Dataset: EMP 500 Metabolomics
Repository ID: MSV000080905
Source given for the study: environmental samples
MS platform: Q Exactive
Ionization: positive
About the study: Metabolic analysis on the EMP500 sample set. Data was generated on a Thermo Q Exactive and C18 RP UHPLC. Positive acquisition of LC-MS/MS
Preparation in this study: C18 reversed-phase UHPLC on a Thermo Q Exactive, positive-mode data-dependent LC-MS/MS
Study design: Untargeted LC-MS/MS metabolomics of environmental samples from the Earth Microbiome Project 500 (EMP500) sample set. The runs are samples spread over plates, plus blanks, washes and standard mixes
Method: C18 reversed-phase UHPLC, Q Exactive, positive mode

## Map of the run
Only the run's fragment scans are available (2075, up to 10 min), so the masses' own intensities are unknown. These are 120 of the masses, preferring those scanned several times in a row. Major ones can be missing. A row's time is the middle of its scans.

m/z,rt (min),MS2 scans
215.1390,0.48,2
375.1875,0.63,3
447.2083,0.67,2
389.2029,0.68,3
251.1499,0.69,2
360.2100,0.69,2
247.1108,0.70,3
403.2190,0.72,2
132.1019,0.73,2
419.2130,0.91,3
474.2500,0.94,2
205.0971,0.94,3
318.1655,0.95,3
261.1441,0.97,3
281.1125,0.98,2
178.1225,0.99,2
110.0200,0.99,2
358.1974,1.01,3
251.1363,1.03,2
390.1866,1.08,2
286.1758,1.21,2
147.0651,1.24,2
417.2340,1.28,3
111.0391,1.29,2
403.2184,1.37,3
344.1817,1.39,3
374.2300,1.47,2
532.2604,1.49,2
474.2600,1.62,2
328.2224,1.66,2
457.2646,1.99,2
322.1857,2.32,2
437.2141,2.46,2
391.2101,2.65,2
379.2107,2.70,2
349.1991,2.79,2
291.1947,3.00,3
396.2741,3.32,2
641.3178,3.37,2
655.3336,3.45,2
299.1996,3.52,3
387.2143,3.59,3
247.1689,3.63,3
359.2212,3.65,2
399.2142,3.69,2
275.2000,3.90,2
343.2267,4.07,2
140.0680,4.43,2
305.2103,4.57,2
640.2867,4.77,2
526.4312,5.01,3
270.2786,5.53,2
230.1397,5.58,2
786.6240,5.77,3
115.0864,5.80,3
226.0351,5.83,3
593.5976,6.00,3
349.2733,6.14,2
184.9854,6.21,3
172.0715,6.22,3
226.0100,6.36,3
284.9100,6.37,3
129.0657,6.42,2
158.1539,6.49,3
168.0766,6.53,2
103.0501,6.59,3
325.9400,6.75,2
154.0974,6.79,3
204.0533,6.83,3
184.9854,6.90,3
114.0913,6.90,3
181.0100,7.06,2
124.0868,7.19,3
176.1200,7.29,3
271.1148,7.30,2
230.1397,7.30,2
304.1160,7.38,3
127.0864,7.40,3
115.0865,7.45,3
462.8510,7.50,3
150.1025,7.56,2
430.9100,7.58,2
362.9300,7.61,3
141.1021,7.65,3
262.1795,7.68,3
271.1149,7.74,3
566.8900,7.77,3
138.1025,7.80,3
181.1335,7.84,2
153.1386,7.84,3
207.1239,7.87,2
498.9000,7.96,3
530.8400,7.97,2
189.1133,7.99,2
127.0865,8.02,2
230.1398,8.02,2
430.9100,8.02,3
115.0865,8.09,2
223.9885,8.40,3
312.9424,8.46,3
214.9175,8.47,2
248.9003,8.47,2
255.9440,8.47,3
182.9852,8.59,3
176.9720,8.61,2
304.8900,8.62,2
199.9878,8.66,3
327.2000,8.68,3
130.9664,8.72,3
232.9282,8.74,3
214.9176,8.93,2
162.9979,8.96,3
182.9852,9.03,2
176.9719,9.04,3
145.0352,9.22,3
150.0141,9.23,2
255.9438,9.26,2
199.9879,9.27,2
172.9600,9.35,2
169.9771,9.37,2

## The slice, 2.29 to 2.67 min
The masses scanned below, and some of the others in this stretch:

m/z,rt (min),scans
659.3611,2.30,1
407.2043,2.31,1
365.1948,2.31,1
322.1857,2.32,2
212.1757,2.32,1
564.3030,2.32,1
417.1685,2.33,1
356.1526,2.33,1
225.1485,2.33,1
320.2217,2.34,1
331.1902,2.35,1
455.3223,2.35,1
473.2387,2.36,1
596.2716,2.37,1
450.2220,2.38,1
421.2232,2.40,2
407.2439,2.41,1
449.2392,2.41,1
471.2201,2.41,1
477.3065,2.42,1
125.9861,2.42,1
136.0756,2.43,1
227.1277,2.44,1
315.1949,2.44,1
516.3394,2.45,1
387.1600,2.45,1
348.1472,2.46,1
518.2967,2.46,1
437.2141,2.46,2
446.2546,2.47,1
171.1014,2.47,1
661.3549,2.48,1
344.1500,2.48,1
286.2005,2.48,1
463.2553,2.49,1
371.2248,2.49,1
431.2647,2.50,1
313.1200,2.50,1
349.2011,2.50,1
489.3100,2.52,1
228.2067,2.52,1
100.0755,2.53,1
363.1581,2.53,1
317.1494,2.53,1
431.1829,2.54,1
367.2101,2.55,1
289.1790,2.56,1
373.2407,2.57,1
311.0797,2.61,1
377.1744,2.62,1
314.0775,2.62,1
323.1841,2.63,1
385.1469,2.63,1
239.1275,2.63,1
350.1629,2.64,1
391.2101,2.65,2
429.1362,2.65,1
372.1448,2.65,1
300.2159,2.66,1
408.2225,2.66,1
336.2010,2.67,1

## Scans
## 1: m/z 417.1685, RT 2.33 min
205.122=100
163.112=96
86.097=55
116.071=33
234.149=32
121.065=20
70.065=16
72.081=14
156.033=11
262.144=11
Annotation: Tentative composition C21H26ClN4O3+. (p = 0.57). Class: Azoles.
Peak formulas, by exact mass:
- 262.144 C15H20NO3+
- 234.149 C14H20NO2+
- 163.112 C11H15O+
- 156.033 C6H7ClN3+
- 121.065 C8H9O+
- 116.071 C5H10NO2+
- 86.097 C5H12N+
- 72.081 C4H10N+
- 70.065 C4H8N+

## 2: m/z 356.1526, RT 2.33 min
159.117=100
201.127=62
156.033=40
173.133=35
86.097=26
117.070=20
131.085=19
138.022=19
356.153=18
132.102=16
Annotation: Tentative formulas, best first: C17H26NO5S+ 0.38. By mass alone: 173.133 C13H17+, 159.117 C12H15+, 131.085 C10H11+, 117.070 C9H9+, 86.097 C5H12N+. Commonly read as 86.097 (leucine or isoleucine immonium), though other structures fit.

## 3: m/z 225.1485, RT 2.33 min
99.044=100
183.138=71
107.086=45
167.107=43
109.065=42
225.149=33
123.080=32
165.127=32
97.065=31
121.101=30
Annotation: Composition C13H21O3+; not identified further. (p = 1.00).
Peak formulas, by exact mass:
- 225.149 C13H21O3+ (precursor)
- 183.138 C11H19O2+ (loss of C2H2O)
- 167.107 C10H15O2+ (loss of C3H6O)
- 165.127 C11H17O+ (loss of C2H4O2)
- 123.080 C8H11O+
- 121.101 C9H13+
- 109.065 C7H9O+
- 107.086 C8H11+
- 99.044 C5H7O2+
- 97.065 C6H9O+

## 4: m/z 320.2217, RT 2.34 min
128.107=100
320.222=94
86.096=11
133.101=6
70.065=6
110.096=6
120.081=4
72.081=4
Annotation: Composition C19H30NO3+; not identified further. (p = 1.00).
Peak formulas, by exact mass:
- 320.222 C19H30NO3+ (precursor)
- 133.101 C10H13+
- 128.107 C7H14NO+
- 120.081 C8H10N+
- 110.096 C7H12N+
- 86.096 C5H12N+
- 72.081 C4H10N+
- 70.065 C4H8N+

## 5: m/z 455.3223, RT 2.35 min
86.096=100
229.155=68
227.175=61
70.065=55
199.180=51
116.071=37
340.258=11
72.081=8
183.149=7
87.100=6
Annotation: C23H43N4O5+; most likely C23H42N4O5 as [M+H]+. No structure assigned. (p = 0.98). Class: Polypeptides.
Peak formulas, by exact mass:
- 340.258 C18H34N3O3+
- 229.155 C11H21N2O3+
- 227.175 C12H23N2O2+
- 199.180 C11H23N2O+
- 183.149 C10H19N2O+
- 116.071 C5H10NO2+
- 86.096 C5H12N+
- 72.081 C4H10N+
- 70.065 C4H8N+

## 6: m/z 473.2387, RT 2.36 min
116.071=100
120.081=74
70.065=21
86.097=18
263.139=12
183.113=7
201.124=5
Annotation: Tentative composition C24H33N4O6+. (p = 0.82).
Peak formulas, by exact mass:
- 263.139 C14H19N2O3+
- 201.124 C9H17N2O3+
- 183.113 C9H15N2O2+
- 120.081 C8H10N+
- 116.071 C5H10NO2+
- 86.097 C5H12N+
- 70.065 C4H8N+

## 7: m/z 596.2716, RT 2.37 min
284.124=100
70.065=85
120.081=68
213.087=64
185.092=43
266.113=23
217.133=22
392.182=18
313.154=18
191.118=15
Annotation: C30H38N5O8+; most likely C30H37N5O8 as [M+H]+. No structure assigned. (p = 0.99). Class: Polypeptides.
Peak formulas, by exact mass:
- 392.182 C19H26N3O6+
- 313.154 C18H21N2O3+
- 284.124 C12H18N3O5+
- 266.113 C12H16N3O4+
- 217.133 C13H17N2O+
- 213.087 C9H13N2O4+
- 191.118 C11H15N2O+
- 185.092 C8H13N2O3+
- 120.081 C8H10N+
- 70.065 C4H8N+
Candidates for C30H37N5O8 [M+H]+, with the chance of each:
- CC(NC(=O)C1CCCN1C(=O)C(N)CC(=O)O)C(=O)NC(Cc1ccccc1)C(=O)NC(Cc1ccccc1)C(=O)O (in silico) (23%)
- not listed (77%)

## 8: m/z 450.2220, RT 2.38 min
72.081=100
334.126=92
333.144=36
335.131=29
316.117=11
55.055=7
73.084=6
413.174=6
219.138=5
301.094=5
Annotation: By mass alone: 72.081 C4H10N+, 55.055 C4H7+.

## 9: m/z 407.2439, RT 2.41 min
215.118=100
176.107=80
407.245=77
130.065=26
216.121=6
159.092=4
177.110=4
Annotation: Tentative formulas, best first: C24H31N4O2+ 0.71. If right, neutral C24H30N4O2, [M+H]+. If C24H31N4O2+: fragment formulas: 215.118 C13H15N2O+, 176.107 C11H14NO+, 159.092 C10H11N2+, 130.065 C9H8N+.

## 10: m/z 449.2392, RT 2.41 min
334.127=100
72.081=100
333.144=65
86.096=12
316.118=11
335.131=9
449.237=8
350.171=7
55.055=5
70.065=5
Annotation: Tentative composition C22H33N4O6+. Another ion of the same compound would help confirm this. (p = 0.57).
Peak formulas, by exact mass:
- 449.237 C22H33N4O6+ (precursor)
- 350.171 C17H24N3O5+ (loss of C5H9NO)
- 333.144 C17H21N2O5+
- 316.118 C17H18NO5+
- 86.096 C5H12N+
- 72.081 C4H10N+
- 70.065 C4H8N+
- 55.055 C4H7+

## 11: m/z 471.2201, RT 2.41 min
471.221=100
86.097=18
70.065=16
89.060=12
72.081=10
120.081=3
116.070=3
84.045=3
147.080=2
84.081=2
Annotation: By mass alone: 120.081 C8H10N+, 116.070 C5H10NO2+, 89.060 C4H9O2+, 86.097 C5H12N+, 84.081 C5H10N+, 84.045 C4H6NO+, 72.081 C4H10N+, 70.065 C4H8N+. Commonly read as 120.081 (phenylalanine immonium), 89.060 (polyethylene glycol unit), 86.097 (leucine or isoleucine immonium), though other structures fit.

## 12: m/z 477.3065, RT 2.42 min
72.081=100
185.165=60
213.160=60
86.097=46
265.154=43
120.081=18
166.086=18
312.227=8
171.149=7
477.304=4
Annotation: C25H41N4O5+; most likely C25H40N4O5 as [M+H]+. No structure assigned. (p = 0.99). Class: Polypeptides.
Peak formulas, by exact mass:
- 477.304 C25H41N4O5+ (precursor)
- 312.227 C16H30N3O3+
- 265.154 C14H21N2O3+
- 213.160 C11H21N2O2+
- 185.165 C10H21N2O+
- 171.149 C9H19N2O+
- 166.086 C9H12NO2+
- 120.081 C8H10N+
- 86.097 C5H12N+
- 72.081 C4H10N+
Candidates for C25H40N4O5 [M+H]+, with the chance of each:
- CCC(C)C(N)C(=O)NC(C(=O)NC(C(=O)NC(Cc1ccccc1)C(=O)O)C(C)C)C(C)C (in silico) (19%)
- CC(C)CC(N)C(=O)NC(C(=O)NC(C(=O)NC(Cc1ccccc1)C(=O)O)C(C)C)C(C)C (in silico) (3%)
- not listed (78%)

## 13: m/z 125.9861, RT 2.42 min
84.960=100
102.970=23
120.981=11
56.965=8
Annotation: Reads as calcium adduct ion (CaC3H4NO2+). (p = 0.65)

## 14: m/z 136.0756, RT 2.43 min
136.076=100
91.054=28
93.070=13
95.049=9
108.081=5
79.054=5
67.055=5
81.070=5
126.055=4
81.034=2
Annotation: Composition C8H10NO+; not identified further. (p = 1.00).
Peak formulas, by exact mass:
- 136.076 C8H10NO+ (precursor)
- 108.081 C7H10N+ (loss of CO)
- 95.049 C6H7O+ (loss of C2H3N)
- 93.070 C7H9+ (loss of HNCO)
- 91.054 C7H7+ (loss of CH3NO)
- 81.070 C6H9+ (loss of C2HNO)
- 81.034 C5H5O+ (loss of C3H5N)
- 79.054 C6H7+ (loss of C2H3NO)
- 67.055 C5H7+ (loss of C3H3NO)

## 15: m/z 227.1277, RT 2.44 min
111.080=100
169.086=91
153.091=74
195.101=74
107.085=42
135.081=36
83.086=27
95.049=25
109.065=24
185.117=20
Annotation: C12H19O4+; most likely C12H18O4 as [M+H]+. No structure assigned. (p = 0.95). Class: Keto acids and derivatives.
Peak formulas, by exact mass:
- 195.101 C11H15O3+ (loss of CH4O)
- 185.117 C10H17O3+ (loss of C2H2O)
- 169.086 C9H13O3+ (loss of C3H6O)
- 153.091 C9H13O2+ (loss of C3H6O2)
- 135.081 C9H11O+ (loss of C3H8O3)
- 111.080 C7H11O+
- 109.065 C7H9O+
- 107.085 C8H11+
- 95.049 C6H7O+
- 83.086 C6H11+

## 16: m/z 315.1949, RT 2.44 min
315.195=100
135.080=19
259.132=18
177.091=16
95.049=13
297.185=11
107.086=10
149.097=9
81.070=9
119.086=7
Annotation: Level 4: C20H27O3+.
Peak formulas, by exact mass:
- 315.195 C20H27O3+ (precursor)
- 297.185 C20H25O2+ (loss of H2O)
- 259.132 C16H19O3+ (loss of C4H8)
- 177.091 C11H13O2+
- 149.097 C10H13O+
- 135.080 C9H11O+
- 119.086 C9H11+
- 107.086 C8H11+
- 95.049 C6H7O+
- 81.070 C6H9+

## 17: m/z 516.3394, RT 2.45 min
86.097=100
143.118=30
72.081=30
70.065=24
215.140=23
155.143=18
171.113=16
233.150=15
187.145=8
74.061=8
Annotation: C24H46N5O7+; most likely C24H45N5O7 as [M+H]+. No structure assigned. (p = 0.94). Class: Carboxylic acids and derivatives.
Peak formulas, by exact mass:
- 233.150 C10H21N2O4+
- 215.140 C10H19N2O3+
- 187.145 C9H19N2O2+
- 171.113 C8H15N2O2+
- 155.143 C10H19O+
- 143.118 C7H15N2O+
- 86.097 C5H12N+
- 74.061 C3H8NO+
- 72.081 C4H10N+
- 70.065 C4H8N+

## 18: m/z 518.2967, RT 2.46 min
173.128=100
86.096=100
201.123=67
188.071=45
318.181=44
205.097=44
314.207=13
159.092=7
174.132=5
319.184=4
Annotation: C26H40N5O6+; most likely C26H39N5O6 as [M+H]+. No structure assigned. (p = 0.98). Class: Polypeptides.
Peak formulas, by exact mass:
- 318.181 C17H24N3O3+
- 314.207 C15H28N3O4+
- 205.097 C11H13N2O2+
- 201.123 C9H17N2O3+
- 188.071 C11H10NO2+
- 173.128 C8H17N2O2+
- 159.092 C10H11N2+
- 86.096 C5H12N+

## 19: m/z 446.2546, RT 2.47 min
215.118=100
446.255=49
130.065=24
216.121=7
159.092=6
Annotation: Composition C26H32N5O2+; not identified further. (p = 0.97). Class: Indoles and derivatives.
Peak formulas, by exact mass:
- 446.255 C26H32N5O2+ (precursor)
- 215.118 C13H15N2O+
- 159.092 C10H11N2+
- 130.065 C9H8N+

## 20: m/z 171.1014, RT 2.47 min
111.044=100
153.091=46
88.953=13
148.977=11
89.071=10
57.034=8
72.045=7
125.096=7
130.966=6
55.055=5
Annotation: C9H15O3+; most likely C9H14O3 as [M+H]+. No structure assigned. (p = 0.94).
Peak formulas, by exact mass:
- 153.091 C9H13O2+ (loss of H2O)
- 125.096 C8H13O+ (loss of CH2O2)
- 111.044 C6H7O2+ (loss of C3H8O)
- 57.034 C3H5O+
- 55.055 C4H7+

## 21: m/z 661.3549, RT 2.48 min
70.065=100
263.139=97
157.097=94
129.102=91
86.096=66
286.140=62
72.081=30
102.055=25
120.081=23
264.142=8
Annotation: By mass alone: 120.081 C8H10N+, 102.055 C4H8NO2+, 86.096 C5H12N+, 72.081 C4H10N+, 70.065 C4H8N+. Commonly read as 120.081 (phenylalanine immonium), 86.096 (leucine or isoleucine immonium), 70.065 (proline immonium), though other structures fit.

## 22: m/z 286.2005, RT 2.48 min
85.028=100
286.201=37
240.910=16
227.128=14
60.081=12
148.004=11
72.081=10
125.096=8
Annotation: Level 3: CAR 8:1 | C15H27NO4 | [M+H]+.
Peak formulas, by exact mass:
- 286.201 C15H28NO4+ (precursor)
- 227.128 C12H19O4+ (loss of C3H9N)
- 125.096 C8H13O+
- 85.028 C4H5O2+
- 72.081 C4H10N+
- 60.081 C3H10N+

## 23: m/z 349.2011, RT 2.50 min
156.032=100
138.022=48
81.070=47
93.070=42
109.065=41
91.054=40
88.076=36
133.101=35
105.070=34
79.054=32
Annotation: Tentative formulas, best first: C21H25N4O+ 0.81. If right, neutral C21H24N4O, [M+H]+. If C21H25N4O+: fragments: 133.101 C10H13+, 109.065 C7H9O+, 105.070 C8H9+, 93.070 C7H9+, 91.054 C7H7+, 88.076 C4H10NO+, 81.070 C6H9+, 79.054 C6H7+.

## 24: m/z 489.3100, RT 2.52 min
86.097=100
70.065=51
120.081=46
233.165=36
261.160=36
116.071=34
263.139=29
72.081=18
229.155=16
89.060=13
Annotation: C26H41N4O5+; most likely C26H40N4O5 as [M+H]+. No structure assigned. (p = 0.95). Class: Polypeptides.
Peak formulas, by exact mass:
- 263.139 C14H19N2O3+
- 261.160 C15H21N2O2+
- 233.165 C14H21N2O+
- 229.155 C11H21N2O3+
- 120.081 C8H10N+
- 116.071 C5H10NO2+
- 86.097 C5H12N+
- 72.081 C4H10N+
- 70.065 C4H8N+
Candidates for C26H40N4O5 [M+H]+, with the chance of each:
- CCC(C)C(N)C(=O)NC(Cc1ccccc1)C(=O)NC(C(=O)N1CCCC1C(=O)O)C(C)CC (in silico) (9%)
- CCC(C)C(N)C(=O)NC(Cc1ccccc1)C(=O)NC(CC(C)C)C(=O)N1CCCC1C(=O)O (in silico) (3%)
- CCC(C)C(NC(=O)C(Cc1ccccc1)NC(=O)C(N)CC(C)C)C(=O)N1CCCC1C(=O)O (in silico) (3%)
- not listed (85%)

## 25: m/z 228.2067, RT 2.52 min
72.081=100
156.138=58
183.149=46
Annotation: Composition C12H26N3O+; not identified further. (p = 0.92).
Peak formulas, by exact mass:
- 183.149 C10H19N2O+ (loss of C2H7N)
- 156.138 C9H18NO+ (loss of C3H8N2)
- 72.081 C4H10N+

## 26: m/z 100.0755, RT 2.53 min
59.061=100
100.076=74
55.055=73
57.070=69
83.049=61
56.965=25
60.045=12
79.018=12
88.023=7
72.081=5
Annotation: C5H10NO+; most likely C5H9NO as [M+H]+. No structure assigned. (p = 0.79).
Peak formulas, by exact mass:
- 100.076 C5H10NO+ (precursor)
- 83.049 C5H7O+ (loss of NH3)
- 72.081 C4H10N+ (loss of CO)
- 60.045 C2H6NO+ (loss of C3H4)
- 57.070 C4H9+ (loss of HNCO)
- 55.055 C4H7+ (loss of CH3NO)
Candidates for C5H9NO [M+H]+, with the chance of each:
- 2-methylbut-2-enamide, CC=C(C)C(N)=O (18%)
- not listed (82%)

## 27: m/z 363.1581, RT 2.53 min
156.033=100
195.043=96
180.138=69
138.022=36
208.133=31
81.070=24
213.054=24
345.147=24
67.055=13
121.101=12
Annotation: Tentative formulas, best first: C15H27N2O6S+ 0.62. If right, neutral C15H26N2O6S, [M+H]+. If C15H27N2O6S+: assigned product ions: 345.147 C15H25N2O5S+, 213.054 C5H13N2O5S+, 208.133 C12H18NO2+, 180.138 C11H18NO+, 156.033 C3H10NO4S+, 138.022 C3H8NO3S+, 121.101 C9H13+, 81.070 C6H9+, 67.055 C5H7+. Precursor loses H2O to 345.147.

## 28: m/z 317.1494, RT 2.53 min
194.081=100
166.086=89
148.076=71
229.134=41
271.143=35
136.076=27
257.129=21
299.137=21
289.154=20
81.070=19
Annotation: Composition C17H21N2O4+; not identified further. (p = 0.99).
Peak formulas, by exact mass:
- 289.154 C16H21N2O3+ (loss of CO)
- 271.143 C16H19N2O2+ (loss of CH2O2)
- 257.129 C15H17N2O2+ (loss of C2H4O2)
- 229.134 C14H17N2O+ (loss of C3H4O3)
- 194.081 C10H12NO3+
- 166.086 C9H12NO2+
- 148.076 C9H10NO+
- 136.076 C8H10NO+
- 81.070 C6H9+

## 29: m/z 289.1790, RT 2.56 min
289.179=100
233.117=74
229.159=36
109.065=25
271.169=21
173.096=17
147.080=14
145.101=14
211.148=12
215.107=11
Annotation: Composition C18H25O3+; not identified further. (p = 0.99).
Peak formulas, by exact mass:
- 289.179 C18H25O3+ (precursor)
- 271.169 C18H23O2+ (loss of H2O)
- 233.117 C14H17O3+ (loss of C4H8)
- 229.159 C16H21O+ (loss of C2H4O2)
- 215.107 C14H15O2+ (loss of C4H10O)
- 211.148 C16H19+ (loss of C2H6O3)
- 173.096 C12H13O+
- 147.080 C10H11O+
- 145.101 C11H13+
- 109.065 C7H9O+

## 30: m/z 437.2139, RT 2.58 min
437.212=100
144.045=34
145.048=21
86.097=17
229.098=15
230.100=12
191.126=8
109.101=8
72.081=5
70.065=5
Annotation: By mass alone: 109.101 C8H13+, 86.097 C5H12N+, 72.081 C4H10N+, 70.065 C4H8N+. Commonly read as 86.097 (leucine or isoleucine immonium), though other structures fit.

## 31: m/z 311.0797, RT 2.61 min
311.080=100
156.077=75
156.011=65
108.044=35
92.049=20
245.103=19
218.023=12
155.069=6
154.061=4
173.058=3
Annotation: Level 2: Sulfadimethoxine | C12H14N4O4S | [M+H]+ | COc1cc(NS(=O)(=O)c2ccc(N)cc2)nc(OC)n1 Could also be Sulfadoxine (COc1ncnc(NS(=O)(=O)c2ccc(N)cc2)c1OC). (Benzene and substituted derivatives).
Peak formulas, by exact mass:
- 311.080 C12H15N4O4S+ (precursor)
- 245.103 C12H13N4O2+ (loss of H2O2S)
- 218.023 C6H8N3O4S+ (loss of C6H7N)
- 156.077 C6H10N3O2+
- 156.011 C6H6NO2S+
- 154.061 C6H8N3O2+
- 108.044 C6H6NO+
- 92.049 C6H6N+

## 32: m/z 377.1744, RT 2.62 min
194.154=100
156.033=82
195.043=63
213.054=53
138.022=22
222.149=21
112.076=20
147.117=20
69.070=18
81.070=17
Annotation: Tentative formulas, best first: C16H29N2O6S+ 0.33. By mass alone: 147.117 C11H15+, 112.076 C6H10NO+, 81.070 C6H9+, 69.070 C5H9+.

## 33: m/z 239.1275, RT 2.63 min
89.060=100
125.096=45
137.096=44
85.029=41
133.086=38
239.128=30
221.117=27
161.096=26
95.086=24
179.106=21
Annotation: C13H19O4+; most likely C13H18O4 as [M+H]+. No structure assigned. (p = 0.96).
Peak formulas, by exact mass:
- 239.128 C13H19O4+ (precursor)
- 221.117 C13H17O3+ (loss of H2O)
- 179.106 C11H15O2+ (loss of C2H4O2)
- 161.096 C11H13O+ (loss of C2H6O3)
- 137.096 C9H13O+
- 133.086 C6H13O3+
- 125.096 C8H13O+
- 95.086 C7H11+
- 89.060 C4H9O2+
- 85.029 C4H5O2+

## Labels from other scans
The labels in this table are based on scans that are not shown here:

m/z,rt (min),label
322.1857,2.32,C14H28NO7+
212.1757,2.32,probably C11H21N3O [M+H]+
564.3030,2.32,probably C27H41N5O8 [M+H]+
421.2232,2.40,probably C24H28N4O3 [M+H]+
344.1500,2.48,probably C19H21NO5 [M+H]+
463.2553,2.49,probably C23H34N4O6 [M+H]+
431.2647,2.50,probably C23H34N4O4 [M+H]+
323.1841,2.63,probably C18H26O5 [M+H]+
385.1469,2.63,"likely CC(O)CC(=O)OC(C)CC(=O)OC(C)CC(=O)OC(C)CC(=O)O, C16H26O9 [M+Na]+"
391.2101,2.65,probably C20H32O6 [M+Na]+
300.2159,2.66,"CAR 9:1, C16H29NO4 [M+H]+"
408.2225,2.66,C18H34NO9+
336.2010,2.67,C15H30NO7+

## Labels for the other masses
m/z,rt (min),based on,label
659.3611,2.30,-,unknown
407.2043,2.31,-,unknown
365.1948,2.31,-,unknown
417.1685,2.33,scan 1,tentatively C21H26ClN4O3+
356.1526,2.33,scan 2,unknown
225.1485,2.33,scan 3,C13H21O3+
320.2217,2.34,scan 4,C19H30NO3+
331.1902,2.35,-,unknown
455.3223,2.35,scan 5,probably C23H42N4O5 [M+H]+
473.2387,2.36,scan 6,tentatively C24H33N4O6+
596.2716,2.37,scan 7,probably C30H37N5O8 [M+H]+
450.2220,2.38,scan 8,unknown
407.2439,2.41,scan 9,unknown
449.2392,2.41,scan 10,tentatively C22H33N4O6+
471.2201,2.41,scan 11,unknown
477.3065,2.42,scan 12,probably C25H40N4O5 [M+H]+
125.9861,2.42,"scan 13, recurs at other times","probably a calcium adduct ion (perhaps background, or a peak's tail)"
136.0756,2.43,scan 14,C8H10NO+
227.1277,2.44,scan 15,probably C12H18O4 [M+H]+
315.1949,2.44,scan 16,C20H27O3+
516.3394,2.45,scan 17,probably C24H45N5O7 [M+H]+
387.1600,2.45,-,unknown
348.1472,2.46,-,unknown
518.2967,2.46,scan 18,probably C26H39N5O6 [M+H]+
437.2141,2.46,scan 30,unknown
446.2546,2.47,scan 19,C26H32N5O2+
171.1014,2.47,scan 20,probably C9H14O3 [M+H]+
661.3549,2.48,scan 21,unknown
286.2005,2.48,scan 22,"CAR 8:1, C15H27NO4 [M+H]+"
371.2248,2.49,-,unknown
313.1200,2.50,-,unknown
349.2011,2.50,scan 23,unknown
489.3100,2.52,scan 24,probably C26H40N4O5 [M+H]+
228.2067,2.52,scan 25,C12H26N3O+
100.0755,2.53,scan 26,probably C5H9NO [M+H]+
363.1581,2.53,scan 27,unknown
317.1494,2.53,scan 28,C17H21N2O4+
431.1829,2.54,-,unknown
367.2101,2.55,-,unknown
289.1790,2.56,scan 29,C18H25O3+
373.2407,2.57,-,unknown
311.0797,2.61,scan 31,"putatively Sulfadimethoxine or an isomer, C12H14N4O4S [M+H]+, often an added standard"
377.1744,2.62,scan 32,unknown
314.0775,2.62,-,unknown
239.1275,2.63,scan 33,probably C13H18O4 [M+H]+
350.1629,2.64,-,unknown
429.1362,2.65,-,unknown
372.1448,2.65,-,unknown